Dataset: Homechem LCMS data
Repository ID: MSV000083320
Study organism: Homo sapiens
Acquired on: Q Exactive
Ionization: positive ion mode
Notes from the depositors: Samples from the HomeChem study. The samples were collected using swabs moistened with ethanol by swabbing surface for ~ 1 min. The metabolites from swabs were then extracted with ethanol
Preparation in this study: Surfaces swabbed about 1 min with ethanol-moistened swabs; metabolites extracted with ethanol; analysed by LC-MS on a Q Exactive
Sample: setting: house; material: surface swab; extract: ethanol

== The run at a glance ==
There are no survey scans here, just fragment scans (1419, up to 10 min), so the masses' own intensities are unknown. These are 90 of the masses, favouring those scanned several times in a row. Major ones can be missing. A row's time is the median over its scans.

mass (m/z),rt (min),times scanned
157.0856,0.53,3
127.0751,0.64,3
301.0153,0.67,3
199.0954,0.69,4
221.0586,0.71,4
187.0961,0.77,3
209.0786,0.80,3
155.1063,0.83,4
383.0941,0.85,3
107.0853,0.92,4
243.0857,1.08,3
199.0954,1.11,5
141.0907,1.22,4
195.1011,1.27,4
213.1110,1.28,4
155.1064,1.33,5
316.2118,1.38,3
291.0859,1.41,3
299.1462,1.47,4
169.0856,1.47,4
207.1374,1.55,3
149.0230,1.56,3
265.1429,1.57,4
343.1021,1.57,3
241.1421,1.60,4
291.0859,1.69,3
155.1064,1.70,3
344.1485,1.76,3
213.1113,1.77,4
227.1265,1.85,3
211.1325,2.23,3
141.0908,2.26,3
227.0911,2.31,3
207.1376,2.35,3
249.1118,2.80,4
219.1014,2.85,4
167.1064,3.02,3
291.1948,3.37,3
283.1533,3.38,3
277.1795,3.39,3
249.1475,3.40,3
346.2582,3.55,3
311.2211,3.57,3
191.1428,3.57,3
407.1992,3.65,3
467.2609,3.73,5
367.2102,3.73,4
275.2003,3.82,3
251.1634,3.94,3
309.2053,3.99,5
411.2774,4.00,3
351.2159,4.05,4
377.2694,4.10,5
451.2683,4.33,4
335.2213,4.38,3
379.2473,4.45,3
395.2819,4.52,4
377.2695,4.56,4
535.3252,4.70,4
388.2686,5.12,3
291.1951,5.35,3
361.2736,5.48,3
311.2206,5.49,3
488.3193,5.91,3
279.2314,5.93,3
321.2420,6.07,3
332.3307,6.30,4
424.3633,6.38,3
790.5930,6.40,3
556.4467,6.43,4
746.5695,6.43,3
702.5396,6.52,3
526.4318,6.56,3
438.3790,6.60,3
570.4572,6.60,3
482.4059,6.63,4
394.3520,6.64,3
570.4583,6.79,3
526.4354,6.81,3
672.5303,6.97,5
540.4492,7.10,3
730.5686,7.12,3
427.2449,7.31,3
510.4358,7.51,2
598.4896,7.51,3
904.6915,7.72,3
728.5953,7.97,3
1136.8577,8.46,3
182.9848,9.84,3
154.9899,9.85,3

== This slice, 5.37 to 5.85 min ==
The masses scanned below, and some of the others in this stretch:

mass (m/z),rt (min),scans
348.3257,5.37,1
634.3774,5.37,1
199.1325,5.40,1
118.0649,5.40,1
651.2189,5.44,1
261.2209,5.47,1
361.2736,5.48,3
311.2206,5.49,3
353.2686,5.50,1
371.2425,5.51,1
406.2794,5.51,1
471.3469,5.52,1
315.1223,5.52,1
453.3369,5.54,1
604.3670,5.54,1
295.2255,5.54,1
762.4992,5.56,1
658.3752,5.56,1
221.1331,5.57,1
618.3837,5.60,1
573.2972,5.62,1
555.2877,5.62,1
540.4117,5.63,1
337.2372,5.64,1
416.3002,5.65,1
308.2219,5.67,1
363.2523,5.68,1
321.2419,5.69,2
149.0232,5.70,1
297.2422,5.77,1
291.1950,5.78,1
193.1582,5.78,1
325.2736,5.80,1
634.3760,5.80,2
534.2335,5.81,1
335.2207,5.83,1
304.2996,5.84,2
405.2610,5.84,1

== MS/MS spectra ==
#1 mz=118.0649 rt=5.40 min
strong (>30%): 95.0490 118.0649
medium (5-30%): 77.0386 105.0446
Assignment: Tentative composition C8H8N+.

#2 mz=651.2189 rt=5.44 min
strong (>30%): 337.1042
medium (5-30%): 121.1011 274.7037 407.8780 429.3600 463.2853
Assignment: Tentative composition C36H36NaO10+. A better scan would help confirm this.
Annotated peaks:
m/z 337.1042 C18H18NaO5+
m/z 121.1011 C9H13+

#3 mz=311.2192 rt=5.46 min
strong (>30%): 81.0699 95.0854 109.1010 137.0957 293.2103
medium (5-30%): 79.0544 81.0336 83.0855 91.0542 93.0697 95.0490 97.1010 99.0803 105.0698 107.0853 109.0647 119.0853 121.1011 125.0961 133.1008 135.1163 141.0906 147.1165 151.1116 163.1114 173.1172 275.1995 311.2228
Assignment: Fragments with one fitting formula: 173.1172 C9H17O3+, 135.1163 C10H15+, 109.1010 C8H13+, 109.0647 C7H9O+, 107.0853 C8H11+, 105.0698 C8H9+, 99.0803 C6H11O+, 97.1010 C7H13+, 95.0854 C7H11+, 95.0490 C6H7O+, 93.0697 C7H9+, 91.0542 C7H7+, 83.0855 C6H11+, 81.0699 C6H9+, 81.0336 C5H5O+, 79.0544 C6H7+. Often a marker: 91.0542 (benzyl or tropylium); isomers are possible. Formula: undetermined. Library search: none.

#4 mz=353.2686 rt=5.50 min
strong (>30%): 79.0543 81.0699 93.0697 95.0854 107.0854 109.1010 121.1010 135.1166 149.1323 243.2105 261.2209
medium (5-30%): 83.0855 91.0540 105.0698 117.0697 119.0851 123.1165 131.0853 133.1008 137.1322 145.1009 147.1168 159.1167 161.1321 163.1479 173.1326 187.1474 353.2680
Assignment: Tentatively the lipid MG 18:3 (C21H36O4, [M+H]+).
Annotated peaks:
m/z 353.2680 precursor
m/z 261.2209 C18H29O+ (loss of C3H8O3)
m/z 243.2105 C18H27+
m/z 187.1474 C14H19+
m/z 173.1326 C13H17+
m/z 163.1479 C12H19+ (loss of C9H18O4)
m/z 161.1321 C12H17+ (loss of C9H20O4)
m/z 159.1167 C12H15+
m/z 149.1323 C11H17+
m/z 147.1168 C11H15+
m/z 145.1009 C11H13+
m/z 137.1322 C10H17+
m/z 135.1166 C10H15+
m/z 133.1008 C10H13+
m/z 131.0853 C10H11+
m/z 123.1165 C9H15+
m/z 121.1010 C9H13+
m/z 119.0851 C9H11+
m/z 117.0697 C9H9+
m/z 109.1010 C8H13+
m/z 107.0854 C8H11+
m/z 105.0698 C8H9+
m/z 95.0854 C7H11+
m/z 93.0697 C7H9+
m/z 91.0540 C7H7+
m/z 83.0855 C6H11+
m/z 81.0699 C6H9+
m/z 79.0543 C6H7+

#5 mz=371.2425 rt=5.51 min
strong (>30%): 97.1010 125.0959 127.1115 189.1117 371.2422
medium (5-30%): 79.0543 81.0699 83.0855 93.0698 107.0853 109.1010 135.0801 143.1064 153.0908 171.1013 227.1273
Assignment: Ion C20H35O6+, likely [M+H]+ of C20H34O6; structure open.
Annotated peaks:
m/z 371.2422 precursor
m/z 227.1273 C12H19O4+ (loss of C8H16O2)
m/z 189.1117 C9H17O4+ (loss of C11H18O2)
m/z 171.1013 C9H15O3+
m/z 153.0908 C9H13O2+
m/z 143.1064 C8H15O2+
m/z 135.0801 C9H11O+
m/z 127.1115 C8H15O+
m/z 125.0959 C8H13O+
m/z 109.1010 C8H13+
m/z 107.0853 C8H11+
m/z 97.1010 C7H13+
m/z 93.0698 C7H9+
m/z 83.0855 C6H11+
m/z 81.0699 C6H9+
m/z 79.0543 C6H7+

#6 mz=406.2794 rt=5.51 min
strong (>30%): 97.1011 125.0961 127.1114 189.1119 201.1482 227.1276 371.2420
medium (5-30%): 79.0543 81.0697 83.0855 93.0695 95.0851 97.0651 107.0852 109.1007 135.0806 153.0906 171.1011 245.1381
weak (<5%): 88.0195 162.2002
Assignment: Tentative composition C20H40NO7+.
Annotated peaks:
m/z 371.2420 C20H35O6+ (loss of H2O + NH3)
m/z 245.1381 C12H21O5+ (loss of C8H19NO2)
m/z 201.1482 C11H21O3+
m/z 189.1119 C9H17O4+
m/z 171.1011 C9H15O3+
m/z 153.0906 C9H13O2+
m/z 135.0806 C9H11O+
m/z 127.1114 C8H15O+
m/z 125.0961 C8H13O+
m/z 109.1007 C8H13+
m/z 107.0852 C8H11+
m/z 97.1011 C7H13+
m/z 97.0651 C6H9O+
m/z 95.0851 C7H11+
m/z 93.0695 C7H9+
m/z 83.0855 C6H11+
m/z 81.0697 C6H9+
m/z 79.0543 C6H7+

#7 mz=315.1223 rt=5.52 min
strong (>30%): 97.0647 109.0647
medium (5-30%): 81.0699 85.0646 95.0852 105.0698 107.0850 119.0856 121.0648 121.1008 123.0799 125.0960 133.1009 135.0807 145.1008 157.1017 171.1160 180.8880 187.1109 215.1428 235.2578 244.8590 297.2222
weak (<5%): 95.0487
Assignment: Ion C18H19O5+, likely [M+H]+ of C18H18O5; structure open.
Annotated peaks:
m/z 215.1428 C15H19O+ (loss of C3O4)
m/z 187.1109 C13H15O+ (loss of C5H4O4)
m/z 171.1160 C13H15+ (loss of C5H4O5)
m/z 157.1017 C12H13+ (loss of C6H6O5)
m/z 145.1008 C11H13+ (loss of C7H6O5)
m/z 135.0807 C9H11O+ (loss of C9H8O4)
m/z 133.1009 C10H13+ (loss of C8H6O5)
m/z 125.0960 C8H13O+ (loss of C10H6O4)
m/z 123.0799 C8H11O+ (loss of C10H8O4)
m/z 121.1008 C9H13+ (loss of C9H6O5)
m/z 121.0648 C8H9O+ (loss of C10H10O4)
m/z 119.0856 C9H11+ (loss of C9H8O5)
m/z 109.0647 C7H9O+
m/z 107.0850 C8H11+
m/z 105.0698 C8H9+
m/z 97.0647 C6H9O+
m/z 95.0852 C7H11+
m/z 95.0487 C6H7O+
m/z 85.0646 C5H9O+
m/z 81.0699 C6H9+

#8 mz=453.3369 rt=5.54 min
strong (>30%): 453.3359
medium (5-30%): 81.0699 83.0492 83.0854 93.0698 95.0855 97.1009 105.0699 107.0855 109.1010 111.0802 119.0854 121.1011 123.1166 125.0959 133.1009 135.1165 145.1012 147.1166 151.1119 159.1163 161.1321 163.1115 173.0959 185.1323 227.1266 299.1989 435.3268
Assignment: Composition C30H45O3+; not identified further.
Annotated peaks:
m/z 453.3359 precursor
m/z 185.1323 C14H17+
m/z 173.0959 C12H13O+
m/z 163.1115 C11H15O+
m/z 161.1321 C12H17+
m/z 159.1163 C12H15+
m/z 151.1119 C10H15O+
m/z 147.1166 C11H15+
m/z 145.1012 C11H13+
m/z 135.1165 C10H15+
m/z 133.1009 C10H13+
m/z 125.0959 C8H13O+
m/z 123.1166 C9H15+
m/z 121.1011 C9H13+
m/z 119.0854 C9H11+
m/z 111.0802 C7H11O+
m/z 109.1010 C8H13+
m/z 107.0855 C8H11+
m/z 105.0699 C8H9+
m/z 97.1009 C7H13+
m/z 95.0855 C7H11+
m/z 93.0698 C7H9+
m/z 83.0854 C6H11+
m/z 83.0492 C5H7O+
m/z 81.0699 C6H9+

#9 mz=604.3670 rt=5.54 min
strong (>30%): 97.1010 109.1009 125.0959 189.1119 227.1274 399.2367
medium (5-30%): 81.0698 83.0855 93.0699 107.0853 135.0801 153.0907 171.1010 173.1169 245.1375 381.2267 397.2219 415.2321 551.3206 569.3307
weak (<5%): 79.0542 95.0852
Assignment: Tentative composition C30H54NO11+.
Annotated peaks:
m/z 569.3307 C30H49O10+ (loss of H2O + NH3)
m/z 551.3206 C30H47O9+ (loss of 2 H2O + NH3)
m/z 415.2321 C21H35O8+ (loss of C9H19NO3)
m/z 399.2367 C21H35O7+
m/z 397.2219 C21H33O7+
m/z 381.2267 C21H33O6+
m/z 245.1375 C12H21O5+
m/z 227.1274 C12H19O4+
m/z 189.1119 C9H17O4+
m/z 173.1169 C9H17O3+
m/z 171.1010 C9H15O3+
m/z 153.0907 C9H13O2+
m/z 135.0801 C9H11O+
m/z 125.0959 C8H13O+
m/z 109.1009 C8H13+
m/z 107.0853 C8H11+
m/z 97.1010 C7H13+
m/z 95.0852 C7H11+
m/z 93.0699 C7H9+
m/z 83.0855 C6H11+
m/z 81.0698 C6H9+
m/z 79.0542 C6H7+

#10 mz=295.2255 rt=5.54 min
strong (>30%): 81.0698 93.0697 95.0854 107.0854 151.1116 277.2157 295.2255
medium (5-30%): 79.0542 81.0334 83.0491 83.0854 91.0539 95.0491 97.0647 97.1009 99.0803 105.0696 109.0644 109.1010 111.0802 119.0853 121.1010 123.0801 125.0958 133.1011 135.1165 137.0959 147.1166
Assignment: Ion C18H31O3+, likely [M+H]+ of C18H30O3; structure open. Class: Fatty Acyls.
Annotated peaks:
m/z 295.2255 precursor
m/z 277.2157 C18H29O2+ (loss of H2O)
m/z 151.1116 C10H15O+ (loss of C8H16O2)
m/z 147.1166 C11H15+ (loss of C7H16O3)
m/z 137.0959 C9H13O+ (loss of C9H18O2)
m/z 135.1165 C10H15+ (loss of C8H16O3)
m/z 133.1011 C10H13+ (loss of C8H18O3)
m/z 125.0958 C8H13O+ (loss of C10H18O2)
m/z 123.0801 C8H11O+ (loss of C10H20O2)
m/z 121.1010 C9H13+ (loss of C9H18O3)
m/z 119.0853 C9H11+ (loss of C9H20O3)
m/z 111.0802 C7H11O+ (loss of C11H20O2)
m/z 109.1010 C8H13+ (loss of C10H18O3)
m/z 109.0644 C7H9O+ (loss of C11H22O2)
m/z 107.0854 C8H11+ (loss of C10H20O3)
m/z 105.0696 C8H9+ (loss of C10H22O3)
m/z 99.0803 C6H11O+ (loss of C12H20O2)
m/z 97.1009 C7H13+ (loss of C11H18O3)
m/z 97.0647 C6H9O+ (loss of C12H22O2)
m/z 95.0854 C7H11+
m/z 95.0491 C6H7O+
m/z 93.0697 C7H9+
m/z 91.0539 C7H7+
m/z 83.0854 C6H11+
m/z 83.0491 C5H7O+
m/z 81.0698 C6H9+
m/z 81.0334 C5H5O+
m/z 79.0542 C6H7+

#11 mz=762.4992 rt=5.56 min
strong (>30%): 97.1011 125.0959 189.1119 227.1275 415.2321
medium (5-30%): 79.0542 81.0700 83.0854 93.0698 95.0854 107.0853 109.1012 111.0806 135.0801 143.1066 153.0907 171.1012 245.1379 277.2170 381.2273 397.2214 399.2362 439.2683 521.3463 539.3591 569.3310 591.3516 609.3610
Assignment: Ion C39H72NO13+, likely [M+NH4]+ of C39H68O13; structure open.
Annotated peaks:
m/z 439.2683 C24H39O7+
m/z 415.2321 C21H35O8+
m/z 399.2362 C21H35O7+
m/z 397.2214 C21H33O7+
m/z 381.2273 C21H33O6+
m/z 245.1379 C12H21O5+
m/z 227.1275 C12H19O4+
m/z 189.1119 C9H17O4+
m/z 171.1012 C9H15O3+
m/z 153.0907 C9H13O2+
m/z 143.1066 C8H15O2+
m/z 135.0801 C9H11O+
m/z 125.0959 C8H13O+
m/z 111.0806 C7H11O+
m/z 109.1012 C8H13+
m/z 107.0853 C8H11+
m/z 97.1011 C7H13+
m/z 95.0854 C7H11+
m/z 93.0698 C7H9+
m/z 83.0854 C6H11+
m/z 81.0700 C6H9+
m/z 79.0542 C6H7+

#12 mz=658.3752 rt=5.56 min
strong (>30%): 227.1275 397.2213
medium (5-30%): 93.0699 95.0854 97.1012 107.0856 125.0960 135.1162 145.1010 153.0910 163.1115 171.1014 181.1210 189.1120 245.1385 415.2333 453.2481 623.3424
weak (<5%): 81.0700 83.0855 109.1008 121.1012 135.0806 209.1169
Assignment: Fragments with one fitting formula: 171.1014 C9H15O3+, 163.1115 C11H15O+, 153.0910 C9H13O2+, 145.1010 C11H13+, 135.1162 C10H15+, 125.0960 C8H13O+, 107.0856 C8H11+, 97.1012 C7H13+, 95.0854 C7H11+, 93.0699 C7H9+. Formula: undetermined. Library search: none.

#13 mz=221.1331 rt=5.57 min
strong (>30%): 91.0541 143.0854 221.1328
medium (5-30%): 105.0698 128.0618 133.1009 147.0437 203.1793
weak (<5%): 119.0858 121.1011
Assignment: Tentative composition C17H17+.
Annotated peaks:
m/z 221.1328 precursor
m/z 143.0854 C11H11+ (loss of C6H6)
m/z 133.1009 C10H13+ (loss of C7H4)
m/z 121.1011 C9H13+ (loss of C8H4)
m/z 119.0858 C9H11+ (loss of C8H6)
m/z 105.0698 C8H9+ (loss of C9H8)
m/z 91.0541 C7H7+ (loss of C10H10)

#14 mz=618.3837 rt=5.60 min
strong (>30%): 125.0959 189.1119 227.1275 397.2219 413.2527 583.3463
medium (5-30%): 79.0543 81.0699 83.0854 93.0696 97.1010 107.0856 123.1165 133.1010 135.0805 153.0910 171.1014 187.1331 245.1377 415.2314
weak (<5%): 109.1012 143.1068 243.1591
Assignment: Tentative composition C31H56NO11+.
Annotated peaks:
m/z 583.3463 C31H51O10+ (loss of H2O + NH3)
m/z 415.2314 C21H35O8+
m/z 413.2527 C22H37O7+
m/z 397.2219 C21H33O7+
m/z 245.1377 C12H21O5+
m/z 243.1591 C13H23O4+
m/z 227.1275 C12H19O4+
m/z 189.1119 C9H17O4+
m/z 187.1331 C10H19O3+
m/z 171.1014 C9H15O3+
m/z 153.0910 C9H13O2+
m/z 143.1068 C8H15O2+
m/z 135.0805 C9H11O+
m/z 133.1010 C10H13+
m/z 125.0959 C8H13O+
m/z 123.1165 C9H15+
m/z 109.1012 C8H13+
m/z 107.0856 C8H11+
m/z 97.1010 C7H13+
m/z 93.0696 C7H9+
m/z 83.0854 C6H11+
m/z 81.0699 C6H9+
m/z 79.0543 C6H7+

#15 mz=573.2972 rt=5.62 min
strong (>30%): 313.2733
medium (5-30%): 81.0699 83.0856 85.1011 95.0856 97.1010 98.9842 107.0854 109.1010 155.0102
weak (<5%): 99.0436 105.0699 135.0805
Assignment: Fragments with one fitting formula: 109.1010 C8H13+, 107.0854 C8H11+, 97.1010 C7H13+, 95.0856 C7H11+, 85.1011 C6H13+, 83.0856 C6H11+, 81.0699 C6H9+. Tentative formulas, best first: C32H46O7P+ 0.31. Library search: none.

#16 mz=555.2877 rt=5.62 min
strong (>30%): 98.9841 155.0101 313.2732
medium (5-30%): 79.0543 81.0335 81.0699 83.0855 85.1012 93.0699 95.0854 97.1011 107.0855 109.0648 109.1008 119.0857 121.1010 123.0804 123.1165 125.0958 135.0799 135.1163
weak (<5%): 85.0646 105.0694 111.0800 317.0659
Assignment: Fragments with one fitting formula: 135.1163 C10H15+, 135.0799 C9H11O+, 125.0958 C8H13O+, 123.1165 C9H15+, 123.0804 C8H11O+, 121.1010 C9H13+, 119.0857 C9H11+, 109.1008 C8H13+, 109.0648 C7H9O+, 107.0855 C8H11+, 97.1011 C7H13+, 95.0854 C7H11+, 93.0699 C7H9+, 85.1012 C6H13+, 83.0855 C6H11+, 81.0699 C6H9+, 81.0335 C5H5O+, 79.0543 C6H7+. Formula: undetermined. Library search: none.

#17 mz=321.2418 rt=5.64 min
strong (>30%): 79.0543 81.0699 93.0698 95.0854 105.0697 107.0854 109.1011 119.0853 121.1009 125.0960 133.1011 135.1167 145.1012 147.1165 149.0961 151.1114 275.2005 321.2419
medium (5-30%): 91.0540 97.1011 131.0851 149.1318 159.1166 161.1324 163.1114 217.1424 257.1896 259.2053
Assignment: Tentatively the lipid FA 18:4;O ethyl ester (C20H32O3, [M+H]+).
Annotated peaks:
m/z 321.2419 precursor
m/z 275.2005 C18H27O2+ (loss of C2H6O)
m/z 259.2053 C18H27O+ (loss of C2H6O2)
m/z 257.1896 C18H25O+
m/z 163.1114 C11H15O+ (loss of C9H18O2)
m/z 161.1324 C12H17+ (loss of C8H16O3)
m/z 159.1166 C12H15+ (loss of C8H18O3)
m/z 151.1114 C10H15O+ (loss of C10H18O2)
m/z 149.1318 C11H17+ (loss of C9H16O3)
m/z 149.0961 C10H13O+ (loss of C10H20O2)
m/z 147.1165 C11H15+ (loss of C9H18O3)
m/z 145.1012 C11H13+ (loss of C9H20O3)
m/z 135.1167 C10H15+ (loss of C10H18O3)
m/z 133.1011 C10H13+ (loss of C10H20O3)
m/z 131.0851 C10H11+ (loss of C10H22O3)
m/z 125.0960 C8H13O+ (loss of C12H20O2)
m/z 121.1009 C9H13+
m/z 119.0853 C9H11+
m/z 109.1011 C8H13+
m/z 107.0854 C8H11+
m/z 105.0697 C8H9+
m/z 97.1011 C7H13+
m/z 95.0854 C7H11+
m/z 93.0698 C7H9+
m/z 91.0540 C7H7+
m/z 81.0699 C6H9+
m/z 79.0543 C6H7+

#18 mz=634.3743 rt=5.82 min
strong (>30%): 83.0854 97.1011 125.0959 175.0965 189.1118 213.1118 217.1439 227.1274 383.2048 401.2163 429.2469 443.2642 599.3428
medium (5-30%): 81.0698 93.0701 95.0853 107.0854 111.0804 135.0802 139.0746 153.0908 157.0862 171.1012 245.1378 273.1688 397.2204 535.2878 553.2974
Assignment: Fragments with one fitting formula: 171.1012 C9H15O3+, 157.0862 C8H13O3+, 153.0908 C9H13O2+, 135.0802 C9H11O+, 125.0959 C8H13O+, 111.0804 C7H11O+, 107.0854 C8H11+, 97.1011 C7H13+, 95.0853 C7H11+, 93.0701 C7H9+, 83.0854 C6H11+, 81.0698 C6H9+. Formula: undetermined. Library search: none.

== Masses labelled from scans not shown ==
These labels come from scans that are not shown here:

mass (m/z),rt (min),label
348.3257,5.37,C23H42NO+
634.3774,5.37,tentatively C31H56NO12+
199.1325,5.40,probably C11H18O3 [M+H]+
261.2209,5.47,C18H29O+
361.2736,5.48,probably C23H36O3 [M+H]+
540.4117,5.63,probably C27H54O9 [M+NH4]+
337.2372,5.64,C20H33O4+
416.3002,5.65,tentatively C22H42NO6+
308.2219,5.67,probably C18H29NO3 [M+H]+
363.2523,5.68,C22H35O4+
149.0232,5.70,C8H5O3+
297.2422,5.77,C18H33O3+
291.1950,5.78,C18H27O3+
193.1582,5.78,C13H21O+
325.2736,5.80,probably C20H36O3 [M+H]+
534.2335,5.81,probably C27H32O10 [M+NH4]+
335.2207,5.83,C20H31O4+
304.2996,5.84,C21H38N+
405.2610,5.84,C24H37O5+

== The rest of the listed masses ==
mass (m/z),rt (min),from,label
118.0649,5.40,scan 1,tentatively C8H8N+
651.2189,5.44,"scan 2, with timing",probably [2M+Na]+ of the molecule that gives 315.1223 (C18H18O5)
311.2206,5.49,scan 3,unknown
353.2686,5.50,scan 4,"tentatively MG 18:3, C21H36O4 [M+H]+"
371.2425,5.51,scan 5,probably C20H34O6 [M+H]+
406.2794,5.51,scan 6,tentatively C20H40NO7+
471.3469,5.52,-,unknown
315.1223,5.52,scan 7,probably C18H18O5 [M+H]+
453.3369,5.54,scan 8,C30H45O3+
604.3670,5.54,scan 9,tentatively C30H54NO11+
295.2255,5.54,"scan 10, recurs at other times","probably C18H30O3 [M+H]+ (perhaps background, or a peak's tail)"
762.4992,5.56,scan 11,probably C39H68O13 [M+NH4]+
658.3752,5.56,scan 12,unknown
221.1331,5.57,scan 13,tentatively C17H17+
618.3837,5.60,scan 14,tentatively C31H56NO11+
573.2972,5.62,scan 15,unknown
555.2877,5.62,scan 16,unknown
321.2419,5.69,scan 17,"tentatively FA 18:4;O ethyl ester, C20H32O3 [M+H]+"
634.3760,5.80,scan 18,unknown

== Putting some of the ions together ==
- At 5.52 min, 2 masses probably come from one molecule, C18H18O5: 315.1223 [M+H]+ and 651.2189 [2M+Na]+.